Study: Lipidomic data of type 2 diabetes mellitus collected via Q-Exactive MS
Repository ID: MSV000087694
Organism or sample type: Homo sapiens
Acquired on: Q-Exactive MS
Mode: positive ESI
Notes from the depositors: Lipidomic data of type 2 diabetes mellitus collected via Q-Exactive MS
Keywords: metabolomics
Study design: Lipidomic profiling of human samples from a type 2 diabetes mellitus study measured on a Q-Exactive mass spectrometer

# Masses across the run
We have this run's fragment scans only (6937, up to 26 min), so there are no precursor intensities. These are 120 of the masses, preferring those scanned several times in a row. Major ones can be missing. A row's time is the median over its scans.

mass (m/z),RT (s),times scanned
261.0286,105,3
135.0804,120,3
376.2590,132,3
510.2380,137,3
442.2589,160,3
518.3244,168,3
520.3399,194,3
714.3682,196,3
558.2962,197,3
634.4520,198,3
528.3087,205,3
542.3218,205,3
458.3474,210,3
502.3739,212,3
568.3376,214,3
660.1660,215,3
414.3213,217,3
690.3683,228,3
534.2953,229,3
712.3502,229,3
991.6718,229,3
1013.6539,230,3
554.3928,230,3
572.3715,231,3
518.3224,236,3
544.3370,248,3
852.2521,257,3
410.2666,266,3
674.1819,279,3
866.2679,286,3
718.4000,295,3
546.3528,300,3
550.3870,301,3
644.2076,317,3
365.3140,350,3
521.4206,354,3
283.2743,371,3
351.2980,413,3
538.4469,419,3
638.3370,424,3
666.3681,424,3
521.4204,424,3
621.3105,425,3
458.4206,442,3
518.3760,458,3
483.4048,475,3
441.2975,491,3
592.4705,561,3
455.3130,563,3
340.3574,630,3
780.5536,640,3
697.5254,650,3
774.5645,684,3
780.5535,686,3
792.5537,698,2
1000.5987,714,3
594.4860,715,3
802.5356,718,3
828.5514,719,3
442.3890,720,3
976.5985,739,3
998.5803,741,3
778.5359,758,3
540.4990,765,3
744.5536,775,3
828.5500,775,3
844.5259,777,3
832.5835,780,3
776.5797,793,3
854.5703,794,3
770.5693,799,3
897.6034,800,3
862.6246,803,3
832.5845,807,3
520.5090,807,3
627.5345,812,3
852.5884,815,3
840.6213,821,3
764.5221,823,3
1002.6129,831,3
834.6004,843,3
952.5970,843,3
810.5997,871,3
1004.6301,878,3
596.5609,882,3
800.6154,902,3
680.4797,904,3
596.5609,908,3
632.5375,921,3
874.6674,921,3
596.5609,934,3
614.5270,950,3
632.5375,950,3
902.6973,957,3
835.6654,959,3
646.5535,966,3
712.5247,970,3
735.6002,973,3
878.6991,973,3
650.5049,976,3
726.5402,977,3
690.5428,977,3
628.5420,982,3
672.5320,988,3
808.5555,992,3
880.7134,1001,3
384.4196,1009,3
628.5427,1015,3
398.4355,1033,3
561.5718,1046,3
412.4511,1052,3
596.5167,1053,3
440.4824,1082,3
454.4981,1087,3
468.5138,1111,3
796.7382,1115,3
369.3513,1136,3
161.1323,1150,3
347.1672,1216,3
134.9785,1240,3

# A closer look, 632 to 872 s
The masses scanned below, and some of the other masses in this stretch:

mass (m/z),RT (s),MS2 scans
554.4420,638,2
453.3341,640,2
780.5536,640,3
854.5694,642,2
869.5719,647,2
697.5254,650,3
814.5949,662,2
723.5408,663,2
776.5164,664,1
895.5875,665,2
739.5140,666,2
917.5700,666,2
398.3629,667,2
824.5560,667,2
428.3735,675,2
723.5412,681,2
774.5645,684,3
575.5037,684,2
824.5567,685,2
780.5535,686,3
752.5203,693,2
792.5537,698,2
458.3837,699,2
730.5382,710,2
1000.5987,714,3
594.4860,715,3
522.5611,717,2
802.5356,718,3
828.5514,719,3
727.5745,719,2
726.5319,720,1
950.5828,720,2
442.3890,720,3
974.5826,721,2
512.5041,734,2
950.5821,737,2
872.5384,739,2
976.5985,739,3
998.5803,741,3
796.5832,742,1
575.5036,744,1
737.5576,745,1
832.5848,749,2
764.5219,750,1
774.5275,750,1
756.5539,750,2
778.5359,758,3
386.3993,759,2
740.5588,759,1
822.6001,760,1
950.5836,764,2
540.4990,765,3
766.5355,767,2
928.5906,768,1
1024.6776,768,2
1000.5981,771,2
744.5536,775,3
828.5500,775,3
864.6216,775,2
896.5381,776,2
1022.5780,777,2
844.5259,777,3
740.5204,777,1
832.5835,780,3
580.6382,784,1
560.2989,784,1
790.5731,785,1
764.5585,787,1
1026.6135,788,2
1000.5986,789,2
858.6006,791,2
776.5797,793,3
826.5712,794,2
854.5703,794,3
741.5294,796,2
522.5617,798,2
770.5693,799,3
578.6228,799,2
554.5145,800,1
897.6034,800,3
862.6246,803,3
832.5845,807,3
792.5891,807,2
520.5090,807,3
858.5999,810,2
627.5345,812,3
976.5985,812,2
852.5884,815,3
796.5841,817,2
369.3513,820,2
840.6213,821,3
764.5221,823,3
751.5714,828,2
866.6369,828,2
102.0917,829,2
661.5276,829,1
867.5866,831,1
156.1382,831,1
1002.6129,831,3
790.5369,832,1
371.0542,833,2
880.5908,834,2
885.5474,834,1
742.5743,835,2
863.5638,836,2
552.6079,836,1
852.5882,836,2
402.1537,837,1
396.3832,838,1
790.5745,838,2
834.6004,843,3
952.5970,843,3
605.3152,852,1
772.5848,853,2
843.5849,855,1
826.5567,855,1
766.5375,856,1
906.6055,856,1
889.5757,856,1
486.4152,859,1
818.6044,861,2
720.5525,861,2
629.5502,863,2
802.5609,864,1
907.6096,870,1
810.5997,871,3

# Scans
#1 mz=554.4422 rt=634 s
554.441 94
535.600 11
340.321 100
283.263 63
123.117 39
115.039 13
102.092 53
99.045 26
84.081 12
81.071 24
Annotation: Composition C32H60NO6+; not identified further. Likely class: Fatty Acyls.
Peak assignments: m/z 81.071 C6H9+; m/z 84.081 C5H10N+; m/z 99.045 C5H7O2+; m/z 102.092 C5H12NO+; m/z 115.039 C5H7O3+; m/z 123.117 C9H15+; m/z 283.263 C18H35O2+; m/z 340.321 C21H42NO2+; m/z 554.441 C32H60NO6+ (precursor)

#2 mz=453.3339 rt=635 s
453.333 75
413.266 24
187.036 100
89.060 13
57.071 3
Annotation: Composition C28H46NaO3+; not identified further. This ion alone may not settle the call.
Peak assignments: m/z 187.036 C9H8NaO3+; m/z 453.333 C28H46NaO3+ (precursor)

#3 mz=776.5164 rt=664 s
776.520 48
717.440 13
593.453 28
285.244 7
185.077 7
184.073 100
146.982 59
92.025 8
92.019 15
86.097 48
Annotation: Composition C42H76NNaO8P+; not identified further. Likely class: Glycerophospholipids.
Peak assignments: m/z 86.097 C5H12N+; m/z 146.982 C2H5NaO4P+; m/z 285.244 C17H33O3+; m/z 776.520 C42H76NNaO8P+ (precursor)

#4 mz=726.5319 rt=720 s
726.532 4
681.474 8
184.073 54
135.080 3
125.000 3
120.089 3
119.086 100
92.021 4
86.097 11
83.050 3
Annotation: Candidate ion formulas, none certain: C44H72NO7+, score 0.22. By mass alone: 119.086 C9H11+, 86.097 C5H12N+.

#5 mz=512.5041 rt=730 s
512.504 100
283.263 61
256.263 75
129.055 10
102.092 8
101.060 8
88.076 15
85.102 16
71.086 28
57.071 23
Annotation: Composition C32H66NO3+; not identified further. Likely class: Fatty Acyls.
Peak assignments: m/z 57.071 C4H9+; m/z 71.086 C5H11+; m/z 85.102 C6H13+; m/z 101.060 C5H9O2+; m/z 129.055 C6H9O3+; m/z 256.263 C16H34NO+; m/z 512.504 C32H66NO3+ (precursor)

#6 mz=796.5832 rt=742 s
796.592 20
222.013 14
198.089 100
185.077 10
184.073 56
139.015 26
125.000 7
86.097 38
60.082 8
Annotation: C45H83NO8P+; most likely C45H82NO8P as [M+H]+. No structure assigned. Likely class: Glycerophospholipids.
Structure candidates for C45H83NO8P [M]+, most likely first: 0.06 CCCCCC=CCC=CCC=CCC=CCCCC(=O)OC(COC(=O)CCCCCCCCCCCCCCC)COP(=O)(OC)OCC[N+](C)(C)C (in silico); 0.06 CCCCCC=CCC=CCCCCCCCC(=O)OCC(COP(=O)(OC)OCC[N+](C)(C)C)OC(=O)CCCCCCCC=CCC=CCCCCC (in silico); 0.88 something else
Peak assignments: m/z 60.082 C3H10N+; m/z 86.097 C5H12N+; m/z 125.000 C2H6O4P+; m/z 139.015 C3H8O4P+; m/z 184.073 C5H15NO4P+; m/z 198.089 C6H17NO4P+; m/z 796.592 C45H83NO8P+ (precursor)

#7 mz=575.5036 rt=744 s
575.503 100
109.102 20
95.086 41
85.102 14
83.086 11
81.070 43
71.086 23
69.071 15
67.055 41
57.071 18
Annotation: Composition C37H67O4+; not identified further. Likely class: Glycerolipids.
Peak assignments: m/z 57.071 C4H9+; m/z 67.055 C5H7+; m/z 69.071 C5H9+; m/z 71.086 C5H11+; m/z 81.070 C6H9+; m/z 83.086 C6H11+; m/z 85.102 C6H13+; m/z 95.086 C7H11+; m/z 109.102 C8H13+; m/z 575.503 C37H67O4+ (precursor)

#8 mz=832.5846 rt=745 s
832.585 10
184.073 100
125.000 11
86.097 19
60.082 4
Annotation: phosphatidylcholine; PC 40:7; C48H82NO8P; [M+H]+.
Peak assignments: m/z 86.097 C5H12N+; m/z 125.000 C2H6O4P+; m/z 184.073 C5H15NO4P+; m/z 832.585 C48H83NO8P+ (precursor)

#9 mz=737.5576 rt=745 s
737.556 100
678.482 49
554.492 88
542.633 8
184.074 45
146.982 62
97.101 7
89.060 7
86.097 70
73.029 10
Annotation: C40H79N2NaO6P+; most likely C40H79N2O6P as [M+Na]+. No structure assigned.
Peak assignments: m/z 73.029 C3H5O2+; m/z 86.097 C5H12N+; m/z 97.101 C7H13+; m/z 146.982 C2H5NaO4P+; m/z 554.492 C35H65NNaO2+; m/z 737.556 C40H79N2NaO6P+ (precursor)

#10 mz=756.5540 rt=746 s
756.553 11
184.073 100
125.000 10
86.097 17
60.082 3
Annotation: Lipid: PC 34:3 (C42H78NO8P, [M+H]+).
Peak assignments: m/z 86.097 C5H12N+; m/z 125.000 C2H6O4P+; m/z 184.073 C5H15NO4P+; m/z 756.553 C42H79NO8P+ (precursor)

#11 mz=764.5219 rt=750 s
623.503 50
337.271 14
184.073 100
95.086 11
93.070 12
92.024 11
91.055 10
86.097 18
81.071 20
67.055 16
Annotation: Composition C43H75NO8P+; not identified further. Likely class: Glycerophospholipids.
Peak assignments: m/z 67.055 C5H7+; m/z 81.071 C6H9+; m/z 86.097 C5H12N+; m/z 91.055 C7H7+; m/z 93.070 C7H9+; m/z 95.086 C7H11+; m/z 184.073 C5H15NO4P+

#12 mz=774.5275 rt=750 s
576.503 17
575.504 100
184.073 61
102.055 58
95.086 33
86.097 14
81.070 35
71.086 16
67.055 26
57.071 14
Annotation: C41H77NO10P+; most likely C41H76NO10P as [M+H]+. No structure assigned. Likely class: Glycerophospholipids.
Peak assignments: m/z 57.071 C4H9+; m/z 67.055 C5H7+; m/z 71.086 C5H11+; m/z 81.070 C6H9+; m/z 86.097 C5H12N+; m/z 95.086 C7H11+; m/z 102.055 C4H8NO2+; m/z 184.073 C5H15NO4P+; m/z 575.504 C37H67O4+

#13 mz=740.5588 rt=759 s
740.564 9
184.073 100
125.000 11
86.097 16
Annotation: ether phosphatidylcholine; PC O-34:4; C42H78NO7P; [M+H]+.
Peak assignments: m/z 86.097 C5H12N+; m/z 125.000 C2H6O4P+; m/z 184.073 C5H15NO4P+; m/z 740.564 C42H79NO7P+ (precursor)

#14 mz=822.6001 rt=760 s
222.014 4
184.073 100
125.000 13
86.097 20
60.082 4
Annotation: Composition C47H85NO8P+; not identified further. Likely class: Glycerophospholipids.
Peak assignments: m/z 60.082 C3H10N+; m/z 86.097 C5H12N+; m/z 125.000 C2H6O4P+; m/z 184.073 C5H15NO4P+

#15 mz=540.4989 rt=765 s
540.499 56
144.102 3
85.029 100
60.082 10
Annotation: [M+H]+ of CAR 26:0, C33H65NO4 (rule-based lipid annotation).
Peak assignments: m/z 60.082 C3H10N+; m/z 85.029 C4H5O2+; m/z 540.499 C33H66NO4+ (precursor)

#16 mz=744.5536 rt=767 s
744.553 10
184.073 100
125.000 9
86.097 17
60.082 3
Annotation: Composition C41H79NO8P+; not identified further. Likely class: Glycerophospholipids.
Peak assignments: m/z 86.097 C5H12N+; m/z 125.000 C2H6O4P+; m/z 184.073 C5H15NO4P+; m/z 744.553 C41H79NO8P+ (precursor)

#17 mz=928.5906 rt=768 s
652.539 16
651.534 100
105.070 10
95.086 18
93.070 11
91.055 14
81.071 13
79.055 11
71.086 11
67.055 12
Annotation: phosphatidylinositol; PI 40:6; C49H83O13P; [M+NH4]+. Sum composition; the individual chains are not resolved.
Peak assignments: m/z 67.055 C5H7+; m/z 71.086 C5H11+; m/z 79.055 C6H7+; m/z 81.071 C6H9+; m/z 91.055 C7H7+; m/z 93.070 C7H9+; m/z 95.086 C7H11+; m/z 105.070 C8H9+; m/z 651.534 C36H76O7P+

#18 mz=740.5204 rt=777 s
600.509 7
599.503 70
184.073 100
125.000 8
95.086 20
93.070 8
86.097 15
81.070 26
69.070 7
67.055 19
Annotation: Composition C41H75NO8P+; not identified further. Likely class: Glycerophospholipids.
Peak assignments: m/z 67.055 C5H7+; m/z 69.070 C5H9+; m/z 81.070 C6H9+; m/z 86.097 C5H12N+; m/z 93.070 C7H9+; m/z 95.086 C7H11+; m/z 125.000 C2H6O4P+; m/z 184.073 C5H15NO4P+

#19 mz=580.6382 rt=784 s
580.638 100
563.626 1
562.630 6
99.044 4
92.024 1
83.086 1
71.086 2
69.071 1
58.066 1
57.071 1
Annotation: Composition C39H82NO+; not identified further.
Peak assignments: m/z 57.071 C4H9+; m/z 58.066 C3H8N+; m/z 69.071 C5H9+; m/z 71.086 C5H11+; m/z 83.086 C6H11+; m/z 562.630 C39H80N+ (loss of H2O); m/z 580.638 C39H82NO+ (precursor)

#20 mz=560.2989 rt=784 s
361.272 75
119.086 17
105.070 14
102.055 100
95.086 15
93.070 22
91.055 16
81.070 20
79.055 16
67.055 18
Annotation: C27H47NO9P+; most likely C27H46NO9P as [M+H]+. No structure assigned. Likely class: Glycerophospholipids.
Peak assignments: m/z 67.055 C5H7+; m/z 79.055 C6H7+; m/z 81.070 C6H9+; m/z 91.055 C7H7+; m/z 93.070 C7H9+; m/z 95.086 C7H11+; m/z 102.055 C4H8NO2+; m/z 105.070 C8H9+; m/z 119.086 C9H11+

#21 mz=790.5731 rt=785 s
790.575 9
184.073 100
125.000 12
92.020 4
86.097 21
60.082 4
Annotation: Lipid: PC O-38:7 (C46H80NO7P, [M+H]+).
Peak assignments: m/z 86.097 C5H12N+; m/z 125.000 C2H6O4P+; m/z 184.073 C5H15NO4P+; m/z 790.575 C46H81NO7P+ (precursor)

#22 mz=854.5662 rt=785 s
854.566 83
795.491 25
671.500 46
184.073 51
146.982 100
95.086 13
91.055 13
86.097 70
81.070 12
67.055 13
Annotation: C48H82NNaO8P+; most likely C48H82NO8P as [M+Na]+. No structure assigned. Likely class: Glycerophospholipids.
Peak assignments: m/z 67.055 C5H7+; m/z 81.070 C6H9+; m/z 86.097 C5H12N+; m/z 91.055 C7H7+; m/z 95.086 C7H11+; m/z 146.982 C2H5NaO4P+; m/z 671.500 C36H73NaO7P+; m/z 854.566 C48H82NNaO8P+ (precursor)

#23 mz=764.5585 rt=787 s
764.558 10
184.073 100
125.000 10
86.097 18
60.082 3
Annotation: [M+H]+ of PC O-36:6, C44H78NO7P (rule-based lipid annotation). Sum composition; the individual chains are not resolved.
Peak assignments: m/z 86.097 C5H12N+; m/z 125.000 C2H6O4P+; m/z 184.073 C5H15NO4P+; m/z 764.558 C44H79NO7P+ (precursor)

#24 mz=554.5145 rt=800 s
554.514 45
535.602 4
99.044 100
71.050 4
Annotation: Formula only (level 4): ion C34H68NO4+; adduct uncertain.
Peak assignments: m/z 71.050 C4H7O+; m/z 99.044 C5H7O2+; m/z 554.514 C34H68NO4+ (precursor)

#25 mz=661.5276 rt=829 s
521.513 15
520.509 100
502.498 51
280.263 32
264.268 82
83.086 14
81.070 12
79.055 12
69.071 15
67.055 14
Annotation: Probably PE-Cer 34:1;O2, C36H73N2O6P, as [M+H]+.
Peak assignments: m/z 67.055 C5H7+; m/z 69.071 C5H9+; m/z 79.055 C6H7+; m/z 81.070 C6H9+; m/z 83.086 C6H11+; m/z 280.263 C18H34NO+; m/z 520.509 C34H66NO2+

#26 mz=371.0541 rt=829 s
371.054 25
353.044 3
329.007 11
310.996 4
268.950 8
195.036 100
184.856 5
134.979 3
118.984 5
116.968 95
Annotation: Reads as metal adduct ion.

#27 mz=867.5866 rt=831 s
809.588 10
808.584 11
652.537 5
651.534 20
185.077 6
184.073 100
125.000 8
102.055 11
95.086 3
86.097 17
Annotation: Tentative composition C47H84N2O10P+. This ion alone may not settle the call.
Peak assignments: m/z 86.097 C5H12N+; m/z 102.055 C4H8NO2+; m/z 125.000 C2H6O4P+; m/z 184.073 C5H15NO4P+

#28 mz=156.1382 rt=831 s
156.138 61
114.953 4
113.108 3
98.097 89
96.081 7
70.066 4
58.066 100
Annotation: [M+H]+ of C9H17NO; best candidate, uncertain: Triacetonamine, CC1(C)CC(=O)CC(C)(C)N1.
Structure candidates for C9H17NO [M+H]+, most likely first: 0.66 Triacetonamine, CC1(C)CC(=O)CC(C)(C)N1; 0.34 something else
Peak assignments: m/z 58.066 C3H8N+ (loss of C6H10O); m/z 70.066 C4H8N+ (loss of C5H10O); m/z 96.081 C6H10N+ (loss of C3H8O); m/z 98.097 C6H12N+ (loss of C3H6O); m/z 156.138 C9H18NO+ (precursor)

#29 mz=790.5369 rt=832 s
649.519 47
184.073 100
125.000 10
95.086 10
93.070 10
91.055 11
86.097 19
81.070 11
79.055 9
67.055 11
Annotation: Composition C45H77NO8P+; not identified further. Likely class: Glycerophospholipids.
Peak assignments: m/z 67.055 C5H7+; m/z 79.055 C6H7+; m/z 81.070 C6H9+; m/z 86.097 C5H12N+; m/z 91.055 C7H7+; m/z 93.070 C7H9+; m/z 95.086 C7H11+; m/z 125.000 C2H6O4P+; m/z 184.073 C5H15NO4P+

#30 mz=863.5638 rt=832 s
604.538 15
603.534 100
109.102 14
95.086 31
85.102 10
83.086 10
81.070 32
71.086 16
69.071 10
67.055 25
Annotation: Composition C45H84O13P+; not identified further. Likely class: Glycerophospholipids.
Peak assignments: m/z 67.055 C5H7+; m/z 69.071 C5H9+; m/z 71.086 C5H11+; m/z 81.070 C6H9+; m/z 83.086 C6H11+; m/z 85.102 C6H13+; m/z 95.086 C7H11+; m/z 109.102 C8H13+

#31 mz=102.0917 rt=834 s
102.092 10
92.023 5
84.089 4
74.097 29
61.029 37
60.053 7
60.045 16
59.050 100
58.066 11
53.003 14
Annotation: Tentative composition C5H12NO+. May be an in-source fragment.
Peak assignments: m/z 58.066 C3H8N+ (loss of C2H4O); m/z 59.050 C3H7O+ (loss of C2H5N); m/z 60.045 C2H6NO+ (loss of C3H6); m/z 74.097 C4H12N+ (loss of CO); m/z 102.092 C5H12NO+ (precursor)

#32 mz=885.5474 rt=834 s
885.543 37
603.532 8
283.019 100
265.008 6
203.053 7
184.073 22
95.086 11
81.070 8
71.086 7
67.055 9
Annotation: Tentative composition C45H83NaO13P+.

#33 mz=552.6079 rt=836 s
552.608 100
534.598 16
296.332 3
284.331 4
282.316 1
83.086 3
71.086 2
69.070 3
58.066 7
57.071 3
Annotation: C37H78NO+; most likely C37H77NO as [M+H]+. No structure assigned.
Structure candidates for C37H77NO [M+H]+, most likely first: 0.12 CCCCCCCCCCCCCCCCCCN(C)CC(O)CCCCCCCCCCCCCCCC (in silico); 0.88 something else
Peak assignments: m/z 57.071 C4H9+; m/z 58.066 C3H8N+; m/z 69.070 C5H9+; m/z 71.086 C5H11+; m/z 83.086 C6H11+; m/z 282.316 C19H40N+; m/z 284.331 C19H42N+; m/z 296.332 C20H42N+; m/z 534.598 C37H76N+ (loss of H2O); m/z 552.608 C37H78NO+ (precursor)

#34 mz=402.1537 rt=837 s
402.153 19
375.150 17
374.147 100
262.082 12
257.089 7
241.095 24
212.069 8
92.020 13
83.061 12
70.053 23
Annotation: By mass alone: 83.061 C4H7N2+.

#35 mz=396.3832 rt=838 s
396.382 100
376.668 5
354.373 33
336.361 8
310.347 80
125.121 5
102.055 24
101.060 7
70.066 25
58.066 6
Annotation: Precursor loses C2H2O to 354.373. By mass alone: 102.055 C4H8NO2+, 101.060 C5H9O2+, 70.066 C4H8N+. Possible markers: 70.066 (proline immonium).

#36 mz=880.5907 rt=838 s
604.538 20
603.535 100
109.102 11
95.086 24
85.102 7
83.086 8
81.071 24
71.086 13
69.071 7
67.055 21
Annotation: [M+NH4]+ of PI 36:2, C45H83O13P (rule-based lipid annotation).
Peak assignments: m/z 67.055 C5H7+; m/z 69.071 C5H9+; m/z 71.086 C5H11+; m/z 81.071 C6H9+; m/z 83.086 C6H11+; m/z 85.102 C6H13+; m/z 95.086 C7H11+; m/z 109.102 C8H13+; m/z 603.535 C39H71O4+

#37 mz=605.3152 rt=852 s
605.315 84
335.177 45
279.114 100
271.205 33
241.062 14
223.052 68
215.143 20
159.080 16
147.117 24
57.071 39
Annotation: Likely Bis (2,4-di-tert-butylphenyl) pentaerythritol diphosphite, CC(C)(C)c1ccc(OP2OCC3(CO2)COP(Oc2ccc(C(C)(C)C)cc2C(C)(C)C)OC3)c(C(C)(C)C)c1 (C33H50O6P2, [M+H]+). Likely class: Benzene and substituted derivatives.
Structure candidates for C33H50O6P2 [M+H]+, most likely first: 0.76 Bis (2,4-di-tert-butylphenyl) pentaerythritol diphosphite, CC(C)(C)c1ccc(OP2OCC3(CO2)COP(Oc2ccc(C(C)(C)C)cc2C(C)(C)C)OC3)c(C(C)(C)C)c1; 0.24 something else
Peak assignments: m/z 57.071 C4H9+; m/z 147.117 C11H15+; m/z 159.080 C11H11O+; m/z 215.143 C15H19O+; m/z 223.052 C11H12O3P+; m/z 335.177 C12H33O6P2+; m/z 605.315 C33H51O6P2+ (precursor)

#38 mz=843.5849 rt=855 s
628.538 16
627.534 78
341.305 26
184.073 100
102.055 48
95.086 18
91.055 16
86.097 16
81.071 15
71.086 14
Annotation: A weak lead: PS 39:4, C45H80NO10P, [M+NH4]+. This ion alone may not settle the call.
Peak assignments: m/z 71.086 C5H11+; m/z 81.071 C6H9+; m/z 86.097 C5H12N+; m/z 91.055 C7H7+; m/z 95.086 C7H11+; m/z 102.055 C4H8NO2+; m/z 184.073 C5H15NO4P+; m/z 627.534 C36H71N2O6+

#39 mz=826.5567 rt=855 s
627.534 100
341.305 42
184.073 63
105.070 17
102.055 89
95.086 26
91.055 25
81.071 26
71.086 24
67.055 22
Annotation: Comes out with scan 38, and the two masses fit one molecule, C45H80NO10P, as [M+NH4]+ there and [M+H]+ here. The ion is then C45H81NO10P+.
Peak assignments: m/z 67.055 C5H7+; m/z 71.086 C5H11+; m/z 81.071 C6H9+; m/z 91.055 C7H7+; m/z 95.086 C7H11+; m/z 102.055 C4H8NO2+; m/z 105.070 C8H9+; m/z 184.073 C5H15NO4P+

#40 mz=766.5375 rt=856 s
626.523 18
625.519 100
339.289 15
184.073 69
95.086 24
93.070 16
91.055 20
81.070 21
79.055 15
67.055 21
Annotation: Composition C43H77NO8P+; not identified further. Likely class: Glycerophospholipids.
Peak assignments: m/z 67.055 C5H7+; m/z 79.055 C6H7+; m/z 81.070 C6H9+; m/z 91.055 C7H7+; m/z 93.070 C7H9+; m/z 95.086 C7H11+; m/z 184.073 C5H15NO4P+

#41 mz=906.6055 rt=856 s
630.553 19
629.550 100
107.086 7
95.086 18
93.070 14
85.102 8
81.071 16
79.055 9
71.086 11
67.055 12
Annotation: Level 3: PI 38:3 | C47H85O13P | [M+NH4]+.
Peak assignments: m/z 67.055 C5H7+; m/z 71.086 C5H11+; m/z 79.055 C6H7+; m/z 81.071 C6H9+; m/z 85.102 C6H13+; m/z 93.070 C7H9+; m/z 95.086 C7H11+; m/z 107.086 C8H11+

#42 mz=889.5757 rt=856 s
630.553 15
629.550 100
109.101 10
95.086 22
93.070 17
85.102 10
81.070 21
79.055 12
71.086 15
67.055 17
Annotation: Elutes with scan 41, and the two masses fit one molecule, C47H85O13P, as [M+NH4]+ there and [M+H]+ here. That would make the ion C47H86O13P+.

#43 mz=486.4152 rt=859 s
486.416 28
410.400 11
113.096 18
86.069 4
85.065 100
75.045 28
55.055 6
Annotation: Tentative composition C28H56NO5+.
Peak assignments: m/z 55.055 C4H7+; m/z 75.045 C3H7O2+; m/z 85.065 C5H9O+; m/z 113.096 C7H13O+; m/z 410.400 C26H52NO2+ (loss of C2H4O3); m/z 486.416 C28H56NO5+ (precursor)

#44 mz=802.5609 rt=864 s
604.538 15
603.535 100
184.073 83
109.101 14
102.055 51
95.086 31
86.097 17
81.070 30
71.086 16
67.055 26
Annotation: C43H81NO10P+; most likely C43H80NO10P as [M+H]+. No structure assigned. Likely class: Glycerophospholipids.
Structure candidates for C43H80NO10P [M+H]+, most likely first: 0.44 CCCCCC=CCC=CCCCCCCCC(=O)OC(COC(=O)CCCCCCCCCCCCCCCCC)COP(=O)(O)OCCNCC(=O)O; 0.07 CCCCCCCCC=CCCCCCCCC(=O)OCC(COP(=O)(O)OCC(NC)C(=O)O)OC(=O)CCCCCCCC=CCCCCCCCC; 0.03 CCCCCCCCC=CCCCCCCCC(=O)OCC(COP(=O)(O)OC(C)C(N)C(=O)O)OC(=O)CCCCCCCC=CCCCCCCCC; 0.03 CCCCCCCCC=CCCCCCCCC(=O)OCC(COP(=O)(O)OCC(N)C(=O)OC)OC(=O)CCCCCCCC=CCCCCCCCC; 0.43 something else
Peak assignments: m/z 67.055 C5H7+; m/z 71.086 C5H11+; m/z 81.070 C6H9+; m/z 86.097 C5H12N+; m/z 95.086 C7H11+; m/z 102.055 C4H8NO2+; m/z 109.101 C8H13+; m/z 184.073 C5H15NO4P+; m/z 603.535 C39H71O4+

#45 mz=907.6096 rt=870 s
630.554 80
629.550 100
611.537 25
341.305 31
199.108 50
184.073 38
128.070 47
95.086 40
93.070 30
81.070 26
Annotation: Composition C47H89NO13P+; not identified further. Likely class: Glycerophospholipids. What was isolated is the M+1 isotope of that ion.

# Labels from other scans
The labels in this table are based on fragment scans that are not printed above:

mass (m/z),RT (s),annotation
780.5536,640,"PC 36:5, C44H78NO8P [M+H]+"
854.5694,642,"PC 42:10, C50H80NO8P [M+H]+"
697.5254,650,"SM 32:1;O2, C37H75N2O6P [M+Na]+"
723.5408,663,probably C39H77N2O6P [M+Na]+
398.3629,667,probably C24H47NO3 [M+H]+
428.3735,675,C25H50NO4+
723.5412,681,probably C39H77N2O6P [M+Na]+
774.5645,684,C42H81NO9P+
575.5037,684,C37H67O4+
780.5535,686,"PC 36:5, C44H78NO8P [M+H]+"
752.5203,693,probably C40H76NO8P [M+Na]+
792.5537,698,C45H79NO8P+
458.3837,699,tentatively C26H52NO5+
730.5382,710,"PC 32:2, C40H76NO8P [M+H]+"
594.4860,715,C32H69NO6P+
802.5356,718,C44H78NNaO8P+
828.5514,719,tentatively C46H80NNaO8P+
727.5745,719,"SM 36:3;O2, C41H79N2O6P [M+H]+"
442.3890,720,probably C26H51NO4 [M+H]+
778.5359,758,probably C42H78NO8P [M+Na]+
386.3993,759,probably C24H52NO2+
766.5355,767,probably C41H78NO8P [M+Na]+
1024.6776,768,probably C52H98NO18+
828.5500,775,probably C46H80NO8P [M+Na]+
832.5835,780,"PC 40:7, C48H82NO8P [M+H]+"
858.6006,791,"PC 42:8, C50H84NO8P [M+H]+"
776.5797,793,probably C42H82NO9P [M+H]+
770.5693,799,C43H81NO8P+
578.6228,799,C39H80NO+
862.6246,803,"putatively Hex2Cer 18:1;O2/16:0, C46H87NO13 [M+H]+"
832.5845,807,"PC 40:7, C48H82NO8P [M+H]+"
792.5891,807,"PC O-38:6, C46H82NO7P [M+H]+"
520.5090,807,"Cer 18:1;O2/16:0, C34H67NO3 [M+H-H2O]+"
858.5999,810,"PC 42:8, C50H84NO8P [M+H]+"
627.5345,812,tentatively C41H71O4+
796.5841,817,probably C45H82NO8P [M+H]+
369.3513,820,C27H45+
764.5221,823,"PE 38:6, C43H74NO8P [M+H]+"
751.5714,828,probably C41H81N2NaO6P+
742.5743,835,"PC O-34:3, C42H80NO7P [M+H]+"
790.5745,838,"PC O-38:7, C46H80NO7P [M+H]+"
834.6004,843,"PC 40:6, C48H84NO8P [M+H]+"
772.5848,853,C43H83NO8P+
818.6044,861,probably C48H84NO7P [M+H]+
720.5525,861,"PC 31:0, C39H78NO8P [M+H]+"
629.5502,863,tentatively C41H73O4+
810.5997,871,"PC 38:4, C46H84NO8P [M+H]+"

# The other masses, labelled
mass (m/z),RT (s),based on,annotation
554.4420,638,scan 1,C32H60NO6+
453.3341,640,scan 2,probably C28H46NaO3+
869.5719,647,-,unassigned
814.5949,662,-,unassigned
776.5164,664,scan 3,C42H76NNaO8P+
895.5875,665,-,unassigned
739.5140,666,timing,probably [M+K]+ of the molecule that gives 723.5408 (C39H77N2O6P)
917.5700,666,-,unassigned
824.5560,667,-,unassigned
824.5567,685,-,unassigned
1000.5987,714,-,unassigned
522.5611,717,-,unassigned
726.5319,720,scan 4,unassigned
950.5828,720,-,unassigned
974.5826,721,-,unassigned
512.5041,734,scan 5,C32H66NO3+
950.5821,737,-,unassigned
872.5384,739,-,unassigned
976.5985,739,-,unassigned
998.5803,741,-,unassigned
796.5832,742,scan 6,probably C45H82NO8P [M+H]+
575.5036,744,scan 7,C37H67O4+
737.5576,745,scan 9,probably C40H79N2O6P [M+Na]+
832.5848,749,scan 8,"PC 40:7, C48H82NO8P [M+H]+"
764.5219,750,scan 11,C43H75NO8P+
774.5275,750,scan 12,probably C41H76NO10P [M+H]+
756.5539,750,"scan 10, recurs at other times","PC 34:3, C42H78NO8P [M+H]+ (perhaps background, or a peak's tail)"
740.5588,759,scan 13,"PC O-34:4, C42H78NO7P [M+H]+"
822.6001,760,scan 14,C47H85NO8P+
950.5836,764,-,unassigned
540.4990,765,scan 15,"CAR 26:0, C33H65NO4 [M+H]+"
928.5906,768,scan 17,"PI 40:6, C49H83O13P [M+NH4]+"
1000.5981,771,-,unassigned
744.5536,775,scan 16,C41H79NO8P+
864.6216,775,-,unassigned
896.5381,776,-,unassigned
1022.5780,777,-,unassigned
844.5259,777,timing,probably [M+K]+ of the molecule that gives 828.5500 (C46H80NO8P)
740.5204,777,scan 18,C41H75NO8P+
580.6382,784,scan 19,C39H82NO+
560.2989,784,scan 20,probably C27H46NO9P [M+H]+
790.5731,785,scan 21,"PC O-38:7, C46H80NO7P [M+H]+"
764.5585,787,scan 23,"PC O-36:6, C44H78NO7P [M+H]+"
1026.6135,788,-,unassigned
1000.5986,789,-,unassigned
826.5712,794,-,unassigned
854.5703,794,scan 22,probably C48H82NO8P [M+Na]+
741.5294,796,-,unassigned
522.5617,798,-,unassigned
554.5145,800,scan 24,C34H68NO4+
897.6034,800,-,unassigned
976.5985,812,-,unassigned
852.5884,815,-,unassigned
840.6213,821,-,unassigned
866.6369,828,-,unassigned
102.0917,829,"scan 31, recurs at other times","tentatively C5H12NO+ (perhaps background, or a peak's tail)"
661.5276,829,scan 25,"likely PE-Cer 34:1;O2, C36H73N2O6P [M+H]+"
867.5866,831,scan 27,tentatively C47H84N2O10P+
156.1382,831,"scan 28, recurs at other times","tentatively Triacetonamine, C9H17NO [M+H]+, usually a lab contaminant (perhaps background, or a peak's tail)"
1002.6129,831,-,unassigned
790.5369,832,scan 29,C45H77NO8P+
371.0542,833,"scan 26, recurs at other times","probably a metal adduct ion (perhaps background, or a peak's tail)"
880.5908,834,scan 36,"PI 36:2, C45H83O13P [M+NH4]+"
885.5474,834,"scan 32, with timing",probably [M+Na]+ of the molecule that gives 880.5908 (PI 36:2)
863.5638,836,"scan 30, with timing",probably [M+H]+ of the molecule that gives 880.5908 (PI 36:2)
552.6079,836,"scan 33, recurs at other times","probably C37H77NO [M+H]+ (perhaps background, or a peak's tail)"
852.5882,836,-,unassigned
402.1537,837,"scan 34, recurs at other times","unassigned (perhaps background, or a peak's tail)"
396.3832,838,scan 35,unassigned
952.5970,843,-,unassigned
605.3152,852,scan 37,"likely Bis (2,4-di-tert-butylphenyl) pentaerythritol diphosphite, C33H50O6P2 [M+H]+, usually a lab contaminant"
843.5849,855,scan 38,"tentatively PS 39:4, C45H80NO10P [M+NH4]+"
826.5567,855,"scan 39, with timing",probably [M+H]+ of the molecule that gives 843.5849 (tentatively PS 39:4)
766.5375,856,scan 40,C43H77NO8P+
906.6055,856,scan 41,"PI 38:3, C47H85O13P [M+NH4]+"
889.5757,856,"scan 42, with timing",probably [M+H]+ of the molecule that gives 906.6055 (PI 38:3)
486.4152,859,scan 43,tentatively C28H56NO5+
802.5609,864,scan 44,probably C43H80NO10P [M+H]+
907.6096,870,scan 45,perhaps an isotope peak of C47H89NO13P+

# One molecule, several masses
- At 663 s, 2 masses probably come from one molecule, C39H77N2O6P: 723.5408 [M+Na]+ and 739.5140 [M+K]+.
- At 775 s, 2 masses probably come from one molecule, C46H80NO8P: 828.5500 [M+Na]+ and 844.5259 [M+K]+.
- At 834 s, 3 masses probably come from one molecule, PI 36:2 (C45H83O13P): 880.5908 [M+NH4]+, 863.5638 [M+H]+ and 885.5474 [M+Na]+.
- At 855 s, 2 masses probably come from one molecule, tentatively PS 39:4 (C45H80NO10P): 843.5849 [M+NH4]+ and 826.5567 [M+H]+.
- At 856 s, 2 masses probably come from one molecule, PI 38:3 (C47H85O13P): 906.6055 [M+NH4]+ and 889.5757 [M+H]+.